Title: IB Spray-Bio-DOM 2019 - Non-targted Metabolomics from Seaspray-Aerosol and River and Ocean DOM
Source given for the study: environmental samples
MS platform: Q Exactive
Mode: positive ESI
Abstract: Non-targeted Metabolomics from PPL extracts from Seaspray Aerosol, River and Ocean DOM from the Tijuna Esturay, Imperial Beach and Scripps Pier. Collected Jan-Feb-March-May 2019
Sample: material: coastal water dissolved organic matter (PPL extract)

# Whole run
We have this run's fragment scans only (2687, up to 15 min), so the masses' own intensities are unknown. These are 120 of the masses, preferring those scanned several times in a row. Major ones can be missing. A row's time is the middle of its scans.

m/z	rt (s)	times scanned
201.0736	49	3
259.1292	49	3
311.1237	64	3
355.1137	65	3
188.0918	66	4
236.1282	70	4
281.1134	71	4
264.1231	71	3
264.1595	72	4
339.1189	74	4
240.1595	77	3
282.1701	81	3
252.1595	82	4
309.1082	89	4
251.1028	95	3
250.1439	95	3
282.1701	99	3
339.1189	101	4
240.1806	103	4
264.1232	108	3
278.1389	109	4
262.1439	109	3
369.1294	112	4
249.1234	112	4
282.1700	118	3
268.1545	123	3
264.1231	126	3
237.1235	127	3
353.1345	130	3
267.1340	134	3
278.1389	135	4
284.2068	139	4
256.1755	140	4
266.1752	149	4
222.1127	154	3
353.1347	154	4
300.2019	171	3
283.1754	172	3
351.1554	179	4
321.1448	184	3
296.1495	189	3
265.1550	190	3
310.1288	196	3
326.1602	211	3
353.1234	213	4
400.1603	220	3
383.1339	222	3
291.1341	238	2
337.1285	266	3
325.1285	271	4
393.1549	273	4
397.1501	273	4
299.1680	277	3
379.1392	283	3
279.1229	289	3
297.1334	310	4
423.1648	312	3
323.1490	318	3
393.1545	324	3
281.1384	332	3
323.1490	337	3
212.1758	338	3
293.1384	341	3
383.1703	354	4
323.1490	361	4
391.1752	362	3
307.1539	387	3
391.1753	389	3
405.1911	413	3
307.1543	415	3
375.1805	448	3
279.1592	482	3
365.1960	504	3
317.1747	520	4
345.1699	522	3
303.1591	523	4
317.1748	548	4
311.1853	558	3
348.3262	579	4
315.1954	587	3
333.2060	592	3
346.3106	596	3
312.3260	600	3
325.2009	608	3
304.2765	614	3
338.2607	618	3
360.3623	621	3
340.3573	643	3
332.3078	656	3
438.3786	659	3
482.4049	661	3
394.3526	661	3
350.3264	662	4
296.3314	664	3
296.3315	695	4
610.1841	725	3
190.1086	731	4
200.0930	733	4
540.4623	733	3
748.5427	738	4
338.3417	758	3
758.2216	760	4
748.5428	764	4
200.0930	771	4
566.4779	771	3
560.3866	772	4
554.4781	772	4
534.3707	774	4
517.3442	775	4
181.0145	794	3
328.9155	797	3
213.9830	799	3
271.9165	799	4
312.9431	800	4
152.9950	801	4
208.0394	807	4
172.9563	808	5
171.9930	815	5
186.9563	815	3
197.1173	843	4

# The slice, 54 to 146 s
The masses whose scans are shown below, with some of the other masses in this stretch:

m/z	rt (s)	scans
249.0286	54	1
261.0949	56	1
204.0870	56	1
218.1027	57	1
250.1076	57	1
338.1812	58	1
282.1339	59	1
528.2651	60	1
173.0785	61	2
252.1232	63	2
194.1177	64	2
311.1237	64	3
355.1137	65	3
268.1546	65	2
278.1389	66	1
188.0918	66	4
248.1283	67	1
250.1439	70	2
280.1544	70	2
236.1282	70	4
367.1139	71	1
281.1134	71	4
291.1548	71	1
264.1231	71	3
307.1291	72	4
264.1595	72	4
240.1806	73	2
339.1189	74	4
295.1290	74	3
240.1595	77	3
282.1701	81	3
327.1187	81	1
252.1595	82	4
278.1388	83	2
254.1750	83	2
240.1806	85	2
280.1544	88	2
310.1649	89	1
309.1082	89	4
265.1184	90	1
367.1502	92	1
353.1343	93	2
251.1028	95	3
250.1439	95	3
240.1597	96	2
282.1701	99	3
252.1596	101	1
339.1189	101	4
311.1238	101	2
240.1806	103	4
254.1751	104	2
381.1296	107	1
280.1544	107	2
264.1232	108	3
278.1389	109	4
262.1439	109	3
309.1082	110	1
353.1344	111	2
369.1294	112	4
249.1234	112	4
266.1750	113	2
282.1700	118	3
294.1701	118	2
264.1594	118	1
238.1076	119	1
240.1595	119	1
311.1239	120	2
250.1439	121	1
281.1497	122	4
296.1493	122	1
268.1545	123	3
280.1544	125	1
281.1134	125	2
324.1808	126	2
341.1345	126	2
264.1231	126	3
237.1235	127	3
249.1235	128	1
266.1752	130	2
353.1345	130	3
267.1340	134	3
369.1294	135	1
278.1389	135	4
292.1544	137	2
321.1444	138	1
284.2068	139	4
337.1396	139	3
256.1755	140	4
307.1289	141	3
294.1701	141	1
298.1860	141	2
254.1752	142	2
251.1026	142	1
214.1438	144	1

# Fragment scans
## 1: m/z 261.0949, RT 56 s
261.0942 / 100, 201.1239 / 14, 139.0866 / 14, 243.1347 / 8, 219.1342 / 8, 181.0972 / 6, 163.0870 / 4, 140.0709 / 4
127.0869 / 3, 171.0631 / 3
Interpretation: Tentative composition C9H18NaO7+.

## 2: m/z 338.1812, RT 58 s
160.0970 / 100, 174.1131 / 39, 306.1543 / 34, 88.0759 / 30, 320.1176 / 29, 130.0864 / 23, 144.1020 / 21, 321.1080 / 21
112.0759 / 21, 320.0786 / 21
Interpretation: Ion C14H28NO8+, likely [M+H]+ of C14H27NO8; structure open.
Peaks:
  88.0759 C4H10NO+
  112.0759 C6H10NO+
  130.0864 C6H12NO2+
  144.1020 C7H14NO2+
  160.0970 C7H14NO3+
  174.1131 C8H16NO3+
  306.1543 C13H24NO7+

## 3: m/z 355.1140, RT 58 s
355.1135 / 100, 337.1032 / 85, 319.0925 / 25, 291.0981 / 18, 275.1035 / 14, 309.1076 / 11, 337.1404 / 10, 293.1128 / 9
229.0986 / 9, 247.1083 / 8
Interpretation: Ion C15H19N2O8+, likely [M+H]+ of C15H18N2O8; structure open.
Peaks:
  247.1083 C13H15N2O3+
  275.1035 C14H15N2O4+
  291.0981 C14H15N2O5+
  293.1128 C14H17N2O5+
  309.1076 C14H17N2O6+
  319.0925 C15H15N2O6+
  337.1032 C15H17N2O7+
  355.1135 C15H19N2O8+ precursor
Chance of each structure for C15H18N2O8 [M+H]+:
  8% O=C(O)CCCC(NC=CC1=CC(C(=O)O)=NC(C(=O)O)C1)C(=O)O (in silico)
  4% Nc1c(CC(=O)O)c(N)c(CC(=O)O)c(CC(=O)O)c1CCC(=O)O
  3% Nc1c(CCC(=O)O)c(CC(=O)O)c(N)c(CC(=O)O)c1CC(=O)O
  85% none of these

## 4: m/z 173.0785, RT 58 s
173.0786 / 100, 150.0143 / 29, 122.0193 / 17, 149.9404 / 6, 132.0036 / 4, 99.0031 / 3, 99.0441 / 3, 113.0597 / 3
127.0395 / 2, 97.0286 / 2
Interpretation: Tentative composition C6H14NaO4+.

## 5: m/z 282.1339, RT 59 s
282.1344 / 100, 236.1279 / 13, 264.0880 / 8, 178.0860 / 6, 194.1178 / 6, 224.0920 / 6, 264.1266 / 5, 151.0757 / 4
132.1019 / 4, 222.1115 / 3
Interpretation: Ion C14H20NO5+, likely [M+H]+ of C14H19NO5; structure open.
Peaks:
  132.1019 C6H14NO2+
  151.0757 C9H11O2+
  178.0860 C10H12NO2+
  194.1178 C11H16NO2+
  224.0920 C11H14NO4+
  236.1279 C13H18NO3+
  282.1344 C14H20NO5+ precursor
Chance of each structure for C14H19NO5 [M+H]+:
  26% CC(=O)CC(C)NC(Cc1ccc(O)c(O)c1)C(=O)O
  74% none of these

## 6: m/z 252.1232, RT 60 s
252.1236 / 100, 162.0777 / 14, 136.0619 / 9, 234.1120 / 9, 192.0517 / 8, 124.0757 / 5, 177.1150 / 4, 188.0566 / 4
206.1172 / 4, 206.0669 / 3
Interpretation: The ion is C13H18NO4+. A better scan would help confirm this.

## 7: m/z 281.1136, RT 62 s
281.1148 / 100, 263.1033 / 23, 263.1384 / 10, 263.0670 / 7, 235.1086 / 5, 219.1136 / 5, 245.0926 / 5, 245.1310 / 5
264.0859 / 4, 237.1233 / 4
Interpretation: Tentative composition C13H17N2O5+. A better scan would help confirm this.
Peaks:
  219.1136 C12H15N2O2+
  235.1086 C12H15N2O3+
  237.1233 C12H17N2O3+
  245.0926 C13H13N2O3+
  263.1033 C13H15N2O4+
  264.0859 C13H14NO5+
  281.1148 C13H17N2O5+ precursor

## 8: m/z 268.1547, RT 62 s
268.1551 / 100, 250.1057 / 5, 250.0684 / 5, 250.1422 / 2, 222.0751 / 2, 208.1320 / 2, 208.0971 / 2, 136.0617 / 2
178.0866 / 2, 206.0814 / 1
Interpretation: Tentative composition C14H22NO4+.
Peaks:
  178.0866 C10H12NO2+
  206.0814 C11H12NO3+
  208.0971 C11H14NO3+
  268.1551 C14H22NO4+ precursor
Chance of each structure for C14H21NO4 [M+H]+:
  12% Aspersitin, CCC(C)C(=O)C1=C(N)C(C)(O)C(=O)C(C)=C1OC
  3% CC(C)CC(CN1C(=O)C2CCC(C2)C1=O)C(=O)O
  3% CC(CCC(=O)O)CCN1C(=O)C2CCC(C2)C1=O
  82% none of these

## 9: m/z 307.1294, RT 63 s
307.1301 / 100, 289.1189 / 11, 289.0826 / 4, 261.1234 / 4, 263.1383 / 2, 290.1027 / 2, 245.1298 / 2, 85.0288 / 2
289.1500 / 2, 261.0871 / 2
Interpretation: Tentative composition C15H19N2O5+.
Peaks:
  85.0288 C4H5O2+
  261.0871 C13H13N2O4+
  261.1234 C14H17N2O3+
  263.1383 C14H19N2O3+
  289.1189 C15H17N2O4+
  290.1027 C15H16NO5+
  307.1301 C15H19N2O5+ precursor

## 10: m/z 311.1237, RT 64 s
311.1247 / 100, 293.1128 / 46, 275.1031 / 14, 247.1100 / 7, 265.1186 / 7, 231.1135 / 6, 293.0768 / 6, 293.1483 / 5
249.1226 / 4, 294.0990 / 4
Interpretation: Ion C14H19N2O6+, likely [M+H]+ of C14H18N2O6; structure open.
Peaks:
  231.1135 C13H15N2O2+
  249.1226 C13H17N2O3+
  265.1186 C13H17N2O4+
  275.1031 C14H15N2O4+
  293.1128 C14H17N2O5+
  311.1247 C14H19N2O6+ precursor

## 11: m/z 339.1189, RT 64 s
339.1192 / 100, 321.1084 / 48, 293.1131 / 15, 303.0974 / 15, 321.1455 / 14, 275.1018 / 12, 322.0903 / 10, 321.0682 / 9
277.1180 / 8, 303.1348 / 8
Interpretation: Ion C15H19N2O7+, likely [M+H]+ of C15H18N2O7; structure open.
Peaks:
  275.1018 C14H15N2O4+
  277.1180 C14H17N2O4+
  293.1131 C14H17N2O5+
  303.0974 C15H15N2O5+
  321.1084 C15H17N2O6+
  339.1192 C15H19N2O7+ precursor

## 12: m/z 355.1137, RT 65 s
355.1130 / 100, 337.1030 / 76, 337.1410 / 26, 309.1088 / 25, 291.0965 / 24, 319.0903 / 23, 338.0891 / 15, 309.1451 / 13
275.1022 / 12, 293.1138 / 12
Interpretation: Ion C15H19N2O8+, likely [M+H]+ of C15H18N2O8; structure open.
Peaks:
  275.1022 C14H15N2O4+
  293.1138 C14H17N2O5+
  309.1088 C14H17N2O6+
  337.1030 C15H17N2O7+
  355.1130 C15H19N2O8+ precursor

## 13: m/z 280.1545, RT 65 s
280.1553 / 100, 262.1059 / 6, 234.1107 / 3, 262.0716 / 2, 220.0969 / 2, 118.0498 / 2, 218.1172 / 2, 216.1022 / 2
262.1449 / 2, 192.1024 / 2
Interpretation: Tentative composition C15H22NO4+.
Peaks:
  118.0498 C4H8NO3+
  192.1024 C11H14NO2+
  216.1022 C13H14NO2+
  218.1172 C13H16NO2+
  220.0969 C12H14NO3+
  262.1449 C15H20NO3+
  280.1553 C15H22NO4+ precursor

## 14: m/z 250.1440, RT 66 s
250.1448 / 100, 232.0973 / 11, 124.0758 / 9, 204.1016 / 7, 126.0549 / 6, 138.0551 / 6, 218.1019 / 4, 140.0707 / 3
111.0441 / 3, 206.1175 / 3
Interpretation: The ion is C14H20NO3+.
Peaks:
  111.0441 C6H7O2+
  124.0758 C7H10NO+
  126.0549 C6H8NO2+
  138.0551 C7H8NO2+
  140.0707 C7H10NO2+
  204.1016 C12H14NO2+
  206.1175 C12H16NO2+
  250.1448 C14H20NO3+ precursor

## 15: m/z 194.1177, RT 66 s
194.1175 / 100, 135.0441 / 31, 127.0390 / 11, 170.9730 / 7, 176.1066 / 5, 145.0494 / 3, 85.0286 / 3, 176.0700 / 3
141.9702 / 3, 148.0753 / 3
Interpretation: Mass differences fit H2O to 176.1066, C3H9N to 135.0441. By mass alone: 148.0753 C9H10NO+, 85.0286 C4H5O2+.

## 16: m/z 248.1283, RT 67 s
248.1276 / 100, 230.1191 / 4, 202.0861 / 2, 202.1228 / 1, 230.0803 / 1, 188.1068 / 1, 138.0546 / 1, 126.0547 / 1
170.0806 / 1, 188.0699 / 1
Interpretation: The ion is C14H18NO3+.
Peaks:
  126.0547 C6H8NO2+
  138.0546 C7H8NO2+
  170.0806 C8H12NO3+
  188.0699 C11H10NO2+
  188.1068 C12H14NO+
  202.0861 C12H12NO2+
  202.1228 C13H16NO+
  248.1276 C14H18NO3+ precursor
Chance of each structure for C14H17NO3 [M+H]+:
  15% O=C1CC2CCCCC23c2cc(O)oc2CCN13
  85% none of these

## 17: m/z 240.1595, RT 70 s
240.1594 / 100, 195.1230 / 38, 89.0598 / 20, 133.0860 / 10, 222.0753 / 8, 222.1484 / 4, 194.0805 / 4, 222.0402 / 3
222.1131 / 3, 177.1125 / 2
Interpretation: Tentative composition C13H22NO3+. A better scan would help confirm this.

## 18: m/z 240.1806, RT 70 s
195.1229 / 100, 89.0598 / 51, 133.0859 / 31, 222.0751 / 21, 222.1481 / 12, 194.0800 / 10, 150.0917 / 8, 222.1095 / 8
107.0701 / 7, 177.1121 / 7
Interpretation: Ion C10H26NO5+, likely [M+NH4]+ of C10H22O5; structure open.
Peaks:
  89.0598 C4H9O2+
  107.0701 C4H11O3+
  177.1121 C8H17O4+
  195.1229 C8H19O5+

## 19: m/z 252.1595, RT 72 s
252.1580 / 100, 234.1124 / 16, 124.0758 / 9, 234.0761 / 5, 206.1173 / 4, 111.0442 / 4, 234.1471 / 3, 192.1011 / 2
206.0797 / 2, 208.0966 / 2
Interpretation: Mass differences fit C2H6O to 206.1173. By mass alone: 124.0758 C7H10NO+, 111.0442 C6H7O2+.

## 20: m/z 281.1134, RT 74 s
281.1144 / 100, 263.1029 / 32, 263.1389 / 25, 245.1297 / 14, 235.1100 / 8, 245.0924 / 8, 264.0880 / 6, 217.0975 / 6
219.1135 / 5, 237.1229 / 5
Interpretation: The ion is C13H17N2O5+. A better scan would help confirm this.
Peaks:
  217.0975 C12H13N2O2+
  219.1135 C12H15N2O2+
  237.1229 C12H17N2O3+
  245.0924 C13H13N2O3+
  263.1029 C13H15N2O4+
  281.1144 C13H17N2O5+ precursor

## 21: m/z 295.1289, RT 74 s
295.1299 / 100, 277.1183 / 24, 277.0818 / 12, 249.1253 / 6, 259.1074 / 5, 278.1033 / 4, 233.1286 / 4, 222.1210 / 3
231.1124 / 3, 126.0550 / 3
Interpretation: Tentative composition C14H19N2O5+. A better scan would help confirm this.
Peaks:
  126.0550 C6H8NO2+
  231.1124 C13H15N2O2+
  233.1286 C13H17N2O2+
  259.1074 C14H15N2O3+
  277.1183 C14H17N2O4+
  278.1033 C14H16NO5+
  295.1299 C14H19N2O5+ precursor

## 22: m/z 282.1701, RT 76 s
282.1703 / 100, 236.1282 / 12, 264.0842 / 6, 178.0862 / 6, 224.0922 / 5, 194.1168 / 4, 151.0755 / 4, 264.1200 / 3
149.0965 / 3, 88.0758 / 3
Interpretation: Ion C15H24NO4+, likely [M+H]+ of C15H23NO4; structure open.
Peaks:
  88.0758 C4H10NO+
  149.0965 C10H13O+
  151.0755 C9H11O2+
  178.0862 C10H12NO2+
  194.1168 C11H16NO2+
  224.0922 C11H14NO4+
  236.1282 C13H18NO3+
  282.1703 C15H24NO4+ precursor

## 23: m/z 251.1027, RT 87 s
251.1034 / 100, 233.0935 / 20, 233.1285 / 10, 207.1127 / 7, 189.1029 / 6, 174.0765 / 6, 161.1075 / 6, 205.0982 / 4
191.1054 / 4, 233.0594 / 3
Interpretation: The ion is C12H15N2O4+.
Peaks:
  161.1075 C10H13N2+
  174.0765 C7H12NO4+
  189.1029 C11H13N2O+
  205.0982 C11H13N2O2+
  207.1127 C11H15N2O2+
  251.1034 C12H15N2O4+ precursor

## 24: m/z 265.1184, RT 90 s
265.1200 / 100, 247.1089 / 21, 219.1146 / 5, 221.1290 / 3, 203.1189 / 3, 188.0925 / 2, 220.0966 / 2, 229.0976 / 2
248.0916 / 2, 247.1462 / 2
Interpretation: The ion is C13H17N2O4+.

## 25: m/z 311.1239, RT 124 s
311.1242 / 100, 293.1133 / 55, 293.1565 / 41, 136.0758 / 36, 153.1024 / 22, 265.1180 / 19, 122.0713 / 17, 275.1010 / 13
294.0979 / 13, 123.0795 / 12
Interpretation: Ion C14H19N2O6+, likely [M+H]+ of C14H18N2O6; structure open.
Peaks:
  123.0795 C8H11O+
  136.0758 C8H10NO+
  153.1024 C8H13N2O+
  265.1180 C13H17N2O4+
  293.1133 C14H17N2O5+
  294.0979 C14H16NO6+
  311.1242 C14H19N2O6+ precursor

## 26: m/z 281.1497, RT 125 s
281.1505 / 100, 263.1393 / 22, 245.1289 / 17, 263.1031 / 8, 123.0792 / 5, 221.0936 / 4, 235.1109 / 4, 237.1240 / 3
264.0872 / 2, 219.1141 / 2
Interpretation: The ion is C14H21N2O4+. A better scan would help confirm this.
Peaks:
  237.1240 C12H17N2O3+
  245.1289 C14H17N2O2+
  263.1393 C14H19N2O3+
  281.1505 C14H21N2O4+ precursor

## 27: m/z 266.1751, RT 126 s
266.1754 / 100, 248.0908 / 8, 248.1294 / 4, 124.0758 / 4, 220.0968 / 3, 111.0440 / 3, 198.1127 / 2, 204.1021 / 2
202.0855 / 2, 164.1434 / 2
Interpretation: Tentative composition C15H24NO3+.

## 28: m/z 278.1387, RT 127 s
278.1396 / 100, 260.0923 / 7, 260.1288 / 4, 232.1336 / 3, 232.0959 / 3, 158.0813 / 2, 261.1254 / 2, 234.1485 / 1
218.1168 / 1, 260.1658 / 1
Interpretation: The ion is C15H20NO4+.
Peaks:
  158.0813 C7H12NO3+
  218.1168 C13H16NO2+
  232.1336 C14H18NO2+
  234.1485 C14H20NO2+
  260.1288 C15H18NO3+
  278.1396 C15H20NO4+ precursor

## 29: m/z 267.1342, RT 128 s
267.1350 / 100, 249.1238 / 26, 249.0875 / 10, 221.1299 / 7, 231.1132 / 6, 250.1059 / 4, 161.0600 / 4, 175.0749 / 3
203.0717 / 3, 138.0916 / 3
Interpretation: Tentative composition C13H19N2O4+.
Peaks:
  138.0916 C8H12NO+
  161.0600 C10H9O2+
  175.0749 C11H11O2+
  231.1132 C13H15N2O2+
  249.1238 C13H17N2O3+
  267.1350 C13H19N2O4+ precursor

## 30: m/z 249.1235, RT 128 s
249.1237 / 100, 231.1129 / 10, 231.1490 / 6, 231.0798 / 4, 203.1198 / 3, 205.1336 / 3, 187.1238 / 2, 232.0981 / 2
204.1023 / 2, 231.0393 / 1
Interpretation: The ion is C13H17N2O3+. A better scan would help confirm this.
Peaks:
  187.1238 C12H15N2+
  204.1023 C12H14NO2+
  205.1336 C12H17N2O+
  231.1129 C13H15N2O2+
  249.1237 C13H17N2O3+ precursor

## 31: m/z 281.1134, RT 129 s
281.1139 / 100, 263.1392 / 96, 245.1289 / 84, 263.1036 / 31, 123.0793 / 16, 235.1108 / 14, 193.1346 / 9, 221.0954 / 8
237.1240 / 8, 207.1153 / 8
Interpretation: Tentative composition C13H17N2O5+. This spectrum alone may not be enough to confirm it.

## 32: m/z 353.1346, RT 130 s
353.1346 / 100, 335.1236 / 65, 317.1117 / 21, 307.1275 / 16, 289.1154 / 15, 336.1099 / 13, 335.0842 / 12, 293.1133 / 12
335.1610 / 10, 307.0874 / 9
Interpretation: Tentative composition C16H21N2O7+.
Peaks:
  289.1154 C12H19NO7+•
  293.1133 C14H17N2O5+
  335.1236 C16H19N2O6+
  353.1346 C16H21N2O7+ precursor

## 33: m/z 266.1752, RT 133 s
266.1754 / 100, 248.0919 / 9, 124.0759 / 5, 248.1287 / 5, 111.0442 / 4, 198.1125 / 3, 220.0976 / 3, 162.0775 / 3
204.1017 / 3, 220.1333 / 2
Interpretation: Tentative composition C15H24NO3+.

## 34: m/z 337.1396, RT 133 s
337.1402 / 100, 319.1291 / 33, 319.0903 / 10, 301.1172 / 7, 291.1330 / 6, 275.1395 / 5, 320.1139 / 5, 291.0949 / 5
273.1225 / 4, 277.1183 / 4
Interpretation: Ion C16H21N2O6+, likely [M+H]+ of C16H20N2O6; structure open.
Peaks:
  275.1395 C15H19N2O3+
  277.1183 C14H17N2O4+
  319.1291 C16H19N2O5+
  320.1139 C16H18NO6+
  337.1402 C16H21N2O6+ precursor

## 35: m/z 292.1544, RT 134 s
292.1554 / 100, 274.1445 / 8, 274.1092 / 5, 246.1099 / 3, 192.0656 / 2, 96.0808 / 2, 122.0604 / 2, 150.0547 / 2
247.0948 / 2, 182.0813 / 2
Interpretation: Ion C16H22NO4+, likely [M+H]+ of C16H21NO4; structure open.
Peaks:
  96.0808 C6H10N+
  122.0604 C7H8NO+
  150.0547 C8H8NO2+
  182.0813 C9H12NO3+
  192.0656 C10H10NO3+
  274.1445 C16H20NO3+
  292.1554 C16H22NO4+ precursor
Chance of each structure for C16H21NO4 [M+H]+:
  15% COc1ccc(NC(=O)CC2(CC(=O)O)CCCC2)cc1
  5% Cc1ccc(NC(=O)CC2(CC(=O)O)CCCC2)cc1O
  4% O=C1C=C2C(O)(CCCN3CCC4=CCC(O)CC423)CO1
  76% none of these

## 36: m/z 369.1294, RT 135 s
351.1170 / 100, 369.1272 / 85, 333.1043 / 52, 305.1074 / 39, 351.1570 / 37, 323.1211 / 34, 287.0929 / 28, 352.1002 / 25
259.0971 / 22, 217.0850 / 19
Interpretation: The ion is C16H21N2O8+. A better scan would help confirm this.

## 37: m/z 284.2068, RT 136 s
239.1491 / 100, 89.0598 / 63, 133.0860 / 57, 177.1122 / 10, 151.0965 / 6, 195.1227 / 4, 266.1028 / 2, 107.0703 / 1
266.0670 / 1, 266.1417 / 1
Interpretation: [M+NH4]+ of C12H26O6; best candidate, uncertain: 3,6,9,12,15-Pentaoxaheptadecan-1-ol, CCOCCOCCOCCOCCOCCO. Likely class: Organooxygen compounds.
Peaks:
  89.0598 C4H9O2+
  133.0860 C6H13O3+
  151.0965 C6H15O4+
  195.1227 C8H19O5+
  239.1491 C10H23O6+
Chance of each structure for C12H26O6 [M+NH4]+:
  55% 3,6,9,12,15-Pentaoxaheptadecan-1-ol, CCOCCOCCOCCOCCOCCO
  45% none of these

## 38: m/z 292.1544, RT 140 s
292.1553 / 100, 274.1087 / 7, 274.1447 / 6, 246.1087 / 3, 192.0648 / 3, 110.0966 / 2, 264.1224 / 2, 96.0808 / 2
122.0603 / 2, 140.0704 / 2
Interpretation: Tentative composition C16H22NO4+.
Peaks:
  96.0808 C6H10N+
  110.0966 C7H12N+
  122.0603 C7H8NO+
  140.0704 C7H10NO2+
  192.0648 C10H10NO3+
  264.1224 C14H18NO4+
  274.1447 C16H20NO3+
  292.1553 C16H22NO4+ precursor
Chance of each structure for C16H21NO4 [M+H]+:
  10% COc1ccc(NC(=O)CC2(CC(=O)O)CCCC2)cc1
  4% COc1ccc(C=O)c(N2CCC(C(=O)O)C(C)C2C)c1
  4% O=C1C=C2C(O)(CCCN3CCC4=CCC(O)CC423)CO1
  82% none of these

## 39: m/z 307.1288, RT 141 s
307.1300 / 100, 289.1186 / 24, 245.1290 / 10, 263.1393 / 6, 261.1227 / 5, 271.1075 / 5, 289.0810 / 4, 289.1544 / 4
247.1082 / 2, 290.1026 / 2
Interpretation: The ion is C15H19N2O5+. A better scan would help confirm this.
Peaks:
  245.1290 C14H17N2O2+
  247.1082 C13H15N2O3+
  261.1227 C14H17N2O3+
  263.1393 C14H19N2O3+
  271.1075 C15H15N2O3+
  289.1186 C15H17N2O4+
  290.1026 C15H16NO5+
  307.1300 C15H19N2O5+ precursor

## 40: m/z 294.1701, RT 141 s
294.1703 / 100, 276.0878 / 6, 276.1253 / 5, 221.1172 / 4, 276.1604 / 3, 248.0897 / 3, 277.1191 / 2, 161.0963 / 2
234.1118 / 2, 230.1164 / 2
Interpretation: Tentative composition C16H24NO4+.

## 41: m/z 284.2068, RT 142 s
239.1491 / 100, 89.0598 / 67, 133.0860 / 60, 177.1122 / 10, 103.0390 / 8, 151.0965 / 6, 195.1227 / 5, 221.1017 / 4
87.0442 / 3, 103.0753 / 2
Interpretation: [M+NH4]+ of C12H26O6; best candidate, uncertain: 3,6,9,12,15-Pentaoxaheptadecan-1-ol, CCOCCOCCOCCOCCOCCO. Likely class: Organooxygen compounds.
Peaks:
  89.0598 C4H9O2+
  103.0390 C4H7O3+
  133.0860 C6H13O3+
  151.0965 C6H15O4+
  195.1227 C8H19O5+
  239.1491 C10H23O6+
Chance of each structure for C12H26O6 [M+NH4]+:
  54% 3,6,9,12,15-Pentaoxaheptadecan-1-ol, CCOCCOCCOCCOCCOCCO
  46% none of these

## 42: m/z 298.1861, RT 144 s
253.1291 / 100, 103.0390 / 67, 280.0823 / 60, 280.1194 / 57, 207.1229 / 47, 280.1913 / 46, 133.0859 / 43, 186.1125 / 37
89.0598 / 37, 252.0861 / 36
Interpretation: The ion is C12H28NO7+.

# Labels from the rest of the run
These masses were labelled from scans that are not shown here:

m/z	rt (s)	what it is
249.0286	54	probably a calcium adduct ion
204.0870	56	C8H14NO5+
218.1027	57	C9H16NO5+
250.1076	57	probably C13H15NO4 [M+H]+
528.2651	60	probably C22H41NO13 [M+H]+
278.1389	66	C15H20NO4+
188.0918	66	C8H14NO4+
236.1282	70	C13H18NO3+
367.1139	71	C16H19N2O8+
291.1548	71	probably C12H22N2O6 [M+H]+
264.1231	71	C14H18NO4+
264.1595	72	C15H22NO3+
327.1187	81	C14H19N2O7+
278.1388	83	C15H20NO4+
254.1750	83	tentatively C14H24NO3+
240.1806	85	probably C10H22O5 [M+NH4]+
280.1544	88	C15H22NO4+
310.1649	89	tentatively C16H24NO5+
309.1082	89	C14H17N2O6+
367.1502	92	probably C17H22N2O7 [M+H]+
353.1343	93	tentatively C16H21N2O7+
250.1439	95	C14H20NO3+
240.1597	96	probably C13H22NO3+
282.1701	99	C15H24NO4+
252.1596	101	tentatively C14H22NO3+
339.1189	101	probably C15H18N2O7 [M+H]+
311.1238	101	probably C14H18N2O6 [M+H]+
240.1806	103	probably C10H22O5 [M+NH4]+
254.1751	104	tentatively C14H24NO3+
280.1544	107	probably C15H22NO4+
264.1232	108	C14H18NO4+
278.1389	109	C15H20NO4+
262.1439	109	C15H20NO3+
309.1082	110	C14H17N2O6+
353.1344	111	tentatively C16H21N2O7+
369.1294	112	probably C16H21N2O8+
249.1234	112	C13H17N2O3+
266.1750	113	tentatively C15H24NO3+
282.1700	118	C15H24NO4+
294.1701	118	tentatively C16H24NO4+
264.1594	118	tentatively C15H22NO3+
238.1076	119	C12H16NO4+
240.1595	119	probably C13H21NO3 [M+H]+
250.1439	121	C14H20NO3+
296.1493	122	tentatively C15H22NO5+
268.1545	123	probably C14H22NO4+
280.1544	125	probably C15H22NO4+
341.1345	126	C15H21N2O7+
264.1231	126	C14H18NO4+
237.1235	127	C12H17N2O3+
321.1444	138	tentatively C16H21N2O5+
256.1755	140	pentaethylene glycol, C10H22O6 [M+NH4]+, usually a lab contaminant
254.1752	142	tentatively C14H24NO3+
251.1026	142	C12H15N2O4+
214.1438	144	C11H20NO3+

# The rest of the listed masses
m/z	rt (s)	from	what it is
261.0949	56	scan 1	tentatively C9H18NaO7+
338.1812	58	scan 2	probably C14H27NO8 [M+H]+
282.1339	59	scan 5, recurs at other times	probably C14H19NO5 [M+H]+ (perhaps background, or a peak's tail)
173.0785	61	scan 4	tentatively C6H14NaO4+
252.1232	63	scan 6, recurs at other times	probably C13H18NO4+ (perhaps background, or a peak's tail)
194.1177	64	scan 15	not assigned
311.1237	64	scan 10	probably C14H18N2O6 [M+H]+
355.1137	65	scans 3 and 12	probably C15H18N2O8 [M+H]+
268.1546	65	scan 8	tentatively C14H22NO4+
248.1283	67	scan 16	C14H18NO3+
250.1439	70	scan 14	C14H20NO3+
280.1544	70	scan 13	tentatively C15H22NO4+
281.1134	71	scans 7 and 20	tentatively C13H17N2O5+
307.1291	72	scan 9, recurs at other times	tentatively C15H19N2O5+ (perhaps background, or a peak's tail)
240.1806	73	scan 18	probably C10H22O5 [M+NH4]+
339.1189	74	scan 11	probably C15H18N2O7 [M+H]+
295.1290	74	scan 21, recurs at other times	tentatively C14H19N2O5+ (perhaps background, or a peak's tail)
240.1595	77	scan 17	tentatively C13H22NO3+
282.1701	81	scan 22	probably C15H23NO4 [M+H]+
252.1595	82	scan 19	not assigned
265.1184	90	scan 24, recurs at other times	probably C13H17N2O4+ (perhaps background, or a peak's tail)
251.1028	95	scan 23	C12H15N2O4+
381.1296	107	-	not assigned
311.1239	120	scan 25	probably C14H18N2O6 [M+H]+
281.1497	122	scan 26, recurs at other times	probably C14H21N2O4+ (perhaps background, or a peak's tail)
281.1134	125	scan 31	tentatively C13H17N2O5+
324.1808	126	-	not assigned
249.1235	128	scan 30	probably C13H17N2O3+
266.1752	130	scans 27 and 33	tentatively C15H24NO3+
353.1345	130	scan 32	tentatively C16H21N2O7+
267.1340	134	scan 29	tentatively C13H19N2O4+
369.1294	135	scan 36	probably C16H21N2O8+
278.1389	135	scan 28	C15H20NO4+
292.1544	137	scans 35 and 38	probably C16H21NO4 [M+H]+
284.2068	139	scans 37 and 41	tentatively 3,6,9,12,15-Pentaoxaheptadecan-1-ol, C12H26O6 [M+NH4]+, usually a lab contaminant
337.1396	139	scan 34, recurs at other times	probably C16H20N2O6 [M+H]+ (perhaps background, or a peak's tail)
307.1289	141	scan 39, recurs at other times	probably C15H19N2O5+ (perhaps background, or a peak's tail)
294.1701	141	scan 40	tentatively C16H24NO4+
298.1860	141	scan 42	probably C12H28NO7+